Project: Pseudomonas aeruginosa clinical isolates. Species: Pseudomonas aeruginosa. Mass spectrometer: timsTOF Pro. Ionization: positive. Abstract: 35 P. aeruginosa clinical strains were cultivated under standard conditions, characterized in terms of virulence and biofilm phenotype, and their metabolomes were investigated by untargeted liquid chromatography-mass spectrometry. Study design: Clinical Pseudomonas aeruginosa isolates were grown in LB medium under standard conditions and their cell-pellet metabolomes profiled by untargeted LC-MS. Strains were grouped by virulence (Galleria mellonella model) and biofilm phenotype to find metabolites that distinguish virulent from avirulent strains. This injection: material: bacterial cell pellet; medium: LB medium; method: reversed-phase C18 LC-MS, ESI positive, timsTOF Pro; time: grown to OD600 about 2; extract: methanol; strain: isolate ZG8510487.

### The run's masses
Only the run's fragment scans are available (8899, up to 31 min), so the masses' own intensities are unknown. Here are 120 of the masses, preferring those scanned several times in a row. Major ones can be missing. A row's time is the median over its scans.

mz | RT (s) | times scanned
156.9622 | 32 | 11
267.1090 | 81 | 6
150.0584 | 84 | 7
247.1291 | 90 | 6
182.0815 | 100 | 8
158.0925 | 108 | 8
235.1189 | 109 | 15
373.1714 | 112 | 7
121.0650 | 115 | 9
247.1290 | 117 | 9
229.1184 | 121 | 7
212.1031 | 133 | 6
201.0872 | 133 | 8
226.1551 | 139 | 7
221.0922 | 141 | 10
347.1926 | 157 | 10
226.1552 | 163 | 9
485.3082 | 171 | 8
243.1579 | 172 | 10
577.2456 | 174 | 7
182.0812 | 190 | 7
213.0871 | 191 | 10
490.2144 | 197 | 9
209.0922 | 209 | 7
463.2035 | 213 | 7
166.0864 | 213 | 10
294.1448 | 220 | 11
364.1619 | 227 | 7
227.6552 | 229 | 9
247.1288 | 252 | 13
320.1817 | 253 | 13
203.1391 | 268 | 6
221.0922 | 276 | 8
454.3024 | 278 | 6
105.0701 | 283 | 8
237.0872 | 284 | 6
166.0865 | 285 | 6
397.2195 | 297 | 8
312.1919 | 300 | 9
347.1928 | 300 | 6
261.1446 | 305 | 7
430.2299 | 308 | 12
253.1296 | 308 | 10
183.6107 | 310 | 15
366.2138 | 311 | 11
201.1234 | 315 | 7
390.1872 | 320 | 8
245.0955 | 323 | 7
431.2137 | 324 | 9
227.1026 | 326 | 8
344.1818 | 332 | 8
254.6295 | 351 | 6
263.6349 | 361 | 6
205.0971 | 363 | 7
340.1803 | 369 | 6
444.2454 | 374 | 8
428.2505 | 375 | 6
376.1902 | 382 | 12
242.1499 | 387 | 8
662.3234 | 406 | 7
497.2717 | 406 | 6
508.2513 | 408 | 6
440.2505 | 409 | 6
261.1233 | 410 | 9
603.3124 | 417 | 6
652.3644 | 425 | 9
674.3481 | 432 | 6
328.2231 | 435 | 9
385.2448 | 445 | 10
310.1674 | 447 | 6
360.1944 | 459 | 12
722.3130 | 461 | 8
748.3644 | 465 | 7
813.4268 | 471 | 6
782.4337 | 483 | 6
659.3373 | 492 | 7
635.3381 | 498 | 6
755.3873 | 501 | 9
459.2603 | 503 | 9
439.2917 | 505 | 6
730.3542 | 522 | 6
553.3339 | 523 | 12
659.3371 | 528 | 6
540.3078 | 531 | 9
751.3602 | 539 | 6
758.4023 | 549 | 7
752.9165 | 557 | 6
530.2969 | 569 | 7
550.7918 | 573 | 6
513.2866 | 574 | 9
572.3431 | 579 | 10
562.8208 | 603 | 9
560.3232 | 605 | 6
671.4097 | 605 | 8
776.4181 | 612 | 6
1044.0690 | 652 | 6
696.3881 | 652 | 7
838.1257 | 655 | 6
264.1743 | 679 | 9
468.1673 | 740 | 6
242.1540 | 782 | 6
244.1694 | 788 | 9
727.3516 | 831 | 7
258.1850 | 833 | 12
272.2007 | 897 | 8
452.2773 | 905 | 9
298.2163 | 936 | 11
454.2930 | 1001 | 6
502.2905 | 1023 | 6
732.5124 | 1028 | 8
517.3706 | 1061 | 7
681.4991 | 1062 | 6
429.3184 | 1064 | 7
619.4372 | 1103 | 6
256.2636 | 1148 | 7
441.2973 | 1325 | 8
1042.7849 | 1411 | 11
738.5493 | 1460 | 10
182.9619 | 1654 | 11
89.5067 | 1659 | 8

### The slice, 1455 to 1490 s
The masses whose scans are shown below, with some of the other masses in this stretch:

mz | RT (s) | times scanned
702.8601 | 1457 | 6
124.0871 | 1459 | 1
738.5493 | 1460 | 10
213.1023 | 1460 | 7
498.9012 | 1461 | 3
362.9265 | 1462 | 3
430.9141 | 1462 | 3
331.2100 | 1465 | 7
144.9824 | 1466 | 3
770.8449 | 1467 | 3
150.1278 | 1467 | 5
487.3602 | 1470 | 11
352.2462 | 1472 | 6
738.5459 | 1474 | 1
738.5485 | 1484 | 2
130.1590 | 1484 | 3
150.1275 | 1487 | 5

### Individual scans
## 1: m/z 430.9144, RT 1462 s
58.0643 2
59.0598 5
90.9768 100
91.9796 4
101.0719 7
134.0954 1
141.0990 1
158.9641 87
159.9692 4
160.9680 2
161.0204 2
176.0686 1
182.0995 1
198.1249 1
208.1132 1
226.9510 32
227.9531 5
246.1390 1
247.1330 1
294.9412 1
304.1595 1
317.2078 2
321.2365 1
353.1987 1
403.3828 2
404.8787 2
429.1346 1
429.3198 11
Reads as salt cluster ion.

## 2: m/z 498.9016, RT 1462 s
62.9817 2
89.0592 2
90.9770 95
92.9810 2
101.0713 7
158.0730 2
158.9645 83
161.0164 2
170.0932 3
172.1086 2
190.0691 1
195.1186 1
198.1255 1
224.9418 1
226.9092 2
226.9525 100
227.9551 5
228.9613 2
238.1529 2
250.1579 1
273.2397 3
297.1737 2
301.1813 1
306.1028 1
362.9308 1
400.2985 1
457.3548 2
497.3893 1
Reads as salt cluster ion.

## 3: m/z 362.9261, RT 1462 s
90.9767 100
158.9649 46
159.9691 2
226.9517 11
Reads as salt cluster ion.

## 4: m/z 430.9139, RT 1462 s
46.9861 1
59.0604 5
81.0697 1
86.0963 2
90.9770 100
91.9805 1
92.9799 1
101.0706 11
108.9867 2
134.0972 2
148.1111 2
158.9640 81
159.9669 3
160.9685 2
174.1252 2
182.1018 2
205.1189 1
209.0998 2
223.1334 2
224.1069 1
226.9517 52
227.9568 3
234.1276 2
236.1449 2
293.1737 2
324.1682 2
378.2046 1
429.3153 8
Reads as salt cluster ion.

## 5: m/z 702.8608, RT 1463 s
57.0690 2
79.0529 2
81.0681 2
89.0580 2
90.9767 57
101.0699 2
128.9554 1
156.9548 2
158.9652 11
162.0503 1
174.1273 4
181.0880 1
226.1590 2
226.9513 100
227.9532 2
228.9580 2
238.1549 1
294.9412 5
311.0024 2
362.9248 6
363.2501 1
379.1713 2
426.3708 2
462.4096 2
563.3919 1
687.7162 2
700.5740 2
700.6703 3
Reads as salt cluster ion. This scan alone may not settle the call.

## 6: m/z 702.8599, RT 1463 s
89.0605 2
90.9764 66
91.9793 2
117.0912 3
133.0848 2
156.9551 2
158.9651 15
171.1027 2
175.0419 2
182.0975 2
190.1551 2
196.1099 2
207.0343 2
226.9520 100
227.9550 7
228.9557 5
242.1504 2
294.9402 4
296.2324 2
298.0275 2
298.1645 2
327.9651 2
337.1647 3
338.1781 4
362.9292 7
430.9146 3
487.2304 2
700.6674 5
Reads as salt cluster ion. This scan alone may not settle the call.

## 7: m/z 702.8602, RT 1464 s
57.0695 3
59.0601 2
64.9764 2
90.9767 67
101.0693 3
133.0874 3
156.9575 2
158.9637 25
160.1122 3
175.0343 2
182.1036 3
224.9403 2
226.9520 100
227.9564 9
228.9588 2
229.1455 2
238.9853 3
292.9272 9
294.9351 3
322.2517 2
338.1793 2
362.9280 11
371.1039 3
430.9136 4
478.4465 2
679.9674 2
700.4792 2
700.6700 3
Reads as salt cluster ion. This scan alone may not settle the call.

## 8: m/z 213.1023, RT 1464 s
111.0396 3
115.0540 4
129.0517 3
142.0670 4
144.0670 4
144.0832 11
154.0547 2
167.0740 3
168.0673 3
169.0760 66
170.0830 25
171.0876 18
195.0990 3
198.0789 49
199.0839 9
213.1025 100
[M+H]+ of C13H12N2O; a weak lead is Harmine, COc1ccc2c(c1)[nH]c1c(C)nccc12 or something close to it. This scan alone may not settle the call.
Peak assignments:
  213.1025: precursor
  198.0789: C12H10N2O+•
  170.0830: C11H10N2+•
  169.0760: C11H9N2+ (loss of C2H4O)
  115.0540: C9H7+ (loss of C4H6N2O)
Structure candidates for C13H12N2O [M+H]+, most likely first:
  Harmine, COc1ccc2c(c1)[nH]c1c(C)nccc12 0.39
  6-Methoxyharman, COc1ccc2[nH]c3c(C)nccc3c2c1 0.15
  none of these 0.46

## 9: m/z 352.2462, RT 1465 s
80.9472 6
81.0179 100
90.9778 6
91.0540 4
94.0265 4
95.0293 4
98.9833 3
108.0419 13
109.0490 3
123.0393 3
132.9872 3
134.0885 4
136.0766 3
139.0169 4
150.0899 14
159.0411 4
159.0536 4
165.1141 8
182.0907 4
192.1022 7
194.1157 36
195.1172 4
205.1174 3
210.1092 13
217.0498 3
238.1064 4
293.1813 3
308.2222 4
C18H35NNaO4+; most likely C18H35NO4 as [M+Na]+. No structure assigned.
Peak assignments:
  194.1157: C9H17NNaO2+
  150.0899: C7H13NNaO+
  108.0419: C4H7NNaO+
Structure candidates for C18H35NO4 [M+Na]+, most likely first:
  CCCCCCCCC1OOC(CCCCCCCC(N)=O)O1 (in silico) 0.19
  none of these 0.81

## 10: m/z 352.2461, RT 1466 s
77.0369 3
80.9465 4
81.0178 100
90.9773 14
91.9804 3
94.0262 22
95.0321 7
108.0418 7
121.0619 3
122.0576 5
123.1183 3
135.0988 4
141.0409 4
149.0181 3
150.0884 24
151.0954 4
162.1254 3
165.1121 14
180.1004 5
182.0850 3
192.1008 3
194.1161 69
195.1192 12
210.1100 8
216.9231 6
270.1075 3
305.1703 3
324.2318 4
C18H35NNaO4+; most likely C18H35NO4 as [M+Na]+. No structure assigned.
Peak assignments:
  210.1100: C9H17NNaO3+
  194.1161: C9H17NNaO2+
  180.1004: C8H15NNaO2+
  165.1121: C7H17O4+
  150.0884: C7H13NNaO+
  122.0576: C5H9NNaO+
  108.0418: C4H7NNaO+
  94.0262: C3H5NNaO+
Structure candidates for C18H35NO4 [M+Na]+, most likely first:
  CCCCCCCCC1OOC(CCCCCCCC(N)=O)O1 (in silico) 0.19
  none of these 0.81

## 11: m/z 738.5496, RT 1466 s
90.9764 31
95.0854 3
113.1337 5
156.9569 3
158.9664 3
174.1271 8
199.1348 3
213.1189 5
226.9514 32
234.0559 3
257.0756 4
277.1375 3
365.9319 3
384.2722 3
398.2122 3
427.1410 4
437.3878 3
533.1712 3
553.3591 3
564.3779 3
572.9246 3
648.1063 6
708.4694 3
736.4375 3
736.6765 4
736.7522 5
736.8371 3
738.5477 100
By mass alone: 174.1271 C12H16N+, 95.0854 C7H11+.

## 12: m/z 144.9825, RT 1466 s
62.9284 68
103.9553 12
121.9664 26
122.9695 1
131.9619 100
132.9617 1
Reads as inorganic or metal-containing ion.

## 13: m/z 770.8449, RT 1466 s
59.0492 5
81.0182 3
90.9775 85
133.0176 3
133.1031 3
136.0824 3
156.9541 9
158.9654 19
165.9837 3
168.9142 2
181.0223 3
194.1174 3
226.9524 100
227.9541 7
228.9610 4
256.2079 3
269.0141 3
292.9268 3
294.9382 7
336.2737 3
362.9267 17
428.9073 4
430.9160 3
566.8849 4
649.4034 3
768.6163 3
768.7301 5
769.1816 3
Probably not a sample metabolite as such: salt cluster ion, C8H15O23P2Na10+.

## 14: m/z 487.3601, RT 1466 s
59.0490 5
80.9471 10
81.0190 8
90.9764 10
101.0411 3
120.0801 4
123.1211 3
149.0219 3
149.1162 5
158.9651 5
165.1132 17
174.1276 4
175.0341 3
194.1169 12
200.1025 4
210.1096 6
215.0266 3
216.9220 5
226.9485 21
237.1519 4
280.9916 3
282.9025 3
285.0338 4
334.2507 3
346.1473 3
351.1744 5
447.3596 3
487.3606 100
By mass alone: 174.1276 C12H16N+, 59.0490 C3H7O+.

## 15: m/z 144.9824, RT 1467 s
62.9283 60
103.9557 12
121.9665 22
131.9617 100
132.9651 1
Reads as inorganic or metal-containing ion.

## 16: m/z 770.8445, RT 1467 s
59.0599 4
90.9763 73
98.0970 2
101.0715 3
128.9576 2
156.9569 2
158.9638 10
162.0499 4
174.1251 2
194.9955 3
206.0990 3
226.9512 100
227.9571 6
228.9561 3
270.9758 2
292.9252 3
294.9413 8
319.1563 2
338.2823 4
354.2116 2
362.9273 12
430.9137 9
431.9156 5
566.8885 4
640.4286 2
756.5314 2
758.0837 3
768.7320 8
Probably not a sample metabolite as such: salt cluster ion, C8H15O23P2Na10+.

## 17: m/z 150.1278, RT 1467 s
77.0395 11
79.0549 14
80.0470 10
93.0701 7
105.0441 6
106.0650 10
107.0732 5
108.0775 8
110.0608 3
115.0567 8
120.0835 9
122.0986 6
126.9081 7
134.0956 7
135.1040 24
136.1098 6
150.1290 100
The ion is C10H16N+. This scan alone may not settle the call.
Peak assignments:
  150.1290: precursor
  135.1040: C9H13N+•
  134.0956: C9H12N+ (loss of CH4)
  107.0732: C7H9N+•
  106.0650: C7H8N+ (loss of C3H8)
  93.0701: C7H9+ (loss of C3H7N)
  79.0549: C6H7+ (loss of C4H9N)
  77.0395: C6H5+ (loss of C4H11N)

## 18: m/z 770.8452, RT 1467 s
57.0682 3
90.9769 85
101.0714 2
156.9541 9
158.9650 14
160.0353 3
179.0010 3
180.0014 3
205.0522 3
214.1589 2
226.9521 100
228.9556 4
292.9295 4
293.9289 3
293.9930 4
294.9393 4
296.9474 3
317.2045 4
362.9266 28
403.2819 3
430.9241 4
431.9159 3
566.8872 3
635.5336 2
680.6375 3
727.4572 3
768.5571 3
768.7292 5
Reads as salt cluster ion.

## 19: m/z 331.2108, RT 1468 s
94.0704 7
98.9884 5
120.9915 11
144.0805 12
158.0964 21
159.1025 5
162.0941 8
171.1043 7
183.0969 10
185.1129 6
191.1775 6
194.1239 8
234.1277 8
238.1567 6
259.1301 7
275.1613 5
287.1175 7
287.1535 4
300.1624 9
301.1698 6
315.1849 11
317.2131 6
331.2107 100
By mass alone: 144.0805 C10H10N+.

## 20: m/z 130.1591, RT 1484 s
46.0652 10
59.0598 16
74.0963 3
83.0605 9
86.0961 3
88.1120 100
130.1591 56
The ion is C8H20N+. Class: Organonitrogen compounds.
Peak assignments:
  130.1591: precursor
  88.1120: C5H14N+ (loss of C3H6)
  46.0652: C2H8N+ (loss of C6H12)

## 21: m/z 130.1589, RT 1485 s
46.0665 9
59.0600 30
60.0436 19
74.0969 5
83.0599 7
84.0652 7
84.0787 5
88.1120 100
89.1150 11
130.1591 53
The ion is C8H20N+. Class: Organonitrogen compounds.
Peak assignments:
  130.1591: precursor
  88.1120: C5H14N+ (loss of C3H6)
  74.0969: C4H12N+ (loss of C4H8)

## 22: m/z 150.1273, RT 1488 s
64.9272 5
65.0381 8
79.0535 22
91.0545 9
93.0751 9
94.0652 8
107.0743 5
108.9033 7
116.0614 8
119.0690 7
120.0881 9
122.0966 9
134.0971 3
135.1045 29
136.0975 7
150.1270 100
The ion is C10H16N+.
Peak assignments:
  150.1270: precursor
  135.1045: C9H13N+•
  134.0971: C9H12N+ (loss of CH4)
  122.0966: C8H12N+ (loss of C2H4)
  94.0652: C6H8N+ (loss of C4H8)
  91.0545: C7H7+ (loss of C3H9N)
  79.0535: C6H7+ (loss of C4H9N)
  65.0381: C5H5+ (loss of C5H11N)

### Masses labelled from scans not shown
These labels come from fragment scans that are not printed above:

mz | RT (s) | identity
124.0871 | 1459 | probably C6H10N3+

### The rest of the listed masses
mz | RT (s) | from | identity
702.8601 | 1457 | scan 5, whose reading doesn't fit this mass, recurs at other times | no label (perhaps background, or a peak's tail)
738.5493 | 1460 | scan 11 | no label
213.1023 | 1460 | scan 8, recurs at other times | tentatively Harmine or an isomer, C13H12N2O [M+H]+ (perhaps background, or a peak's tail)
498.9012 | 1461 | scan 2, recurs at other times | probably a salt cluster ion (perhaps background, or a peak's tail)
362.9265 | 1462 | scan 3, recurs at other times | probably a salt cluster ion (perhaps background, or a peak's tail)
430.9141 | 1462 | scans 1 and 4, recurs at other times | probably a salt cluster ion (perhaps background, or a peak's tail)
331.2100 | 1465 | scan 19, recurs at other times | no label (perhaps background, or a peak's tail)
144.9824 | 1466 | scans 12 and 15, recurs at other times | probably an inorganic or metal-containing ion (perhaps background, or a peak's tail)
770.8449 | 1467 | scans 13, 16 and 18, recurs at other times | probably a salt cluster ion (perhaps background, or a peak's tail)
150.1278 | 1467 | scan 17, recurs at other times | probably C10H16N+ (perhaps background, or a peak's tail)
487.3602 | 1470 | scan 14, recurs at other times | no label (perhaps background, or a peak's tail)
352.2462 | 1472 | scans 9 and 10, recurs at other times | probably C18H35NO4 [M+Na]+ (perhaps background, or a peak's tail)
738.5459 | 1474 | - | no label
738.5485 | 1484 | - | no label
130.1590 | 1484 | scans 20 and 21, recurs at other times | C8H20N+ (perhaps background, or a peak's tail)
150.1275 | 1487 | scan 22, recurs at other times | C10H16N+ (perhaps background, or a peak's tail)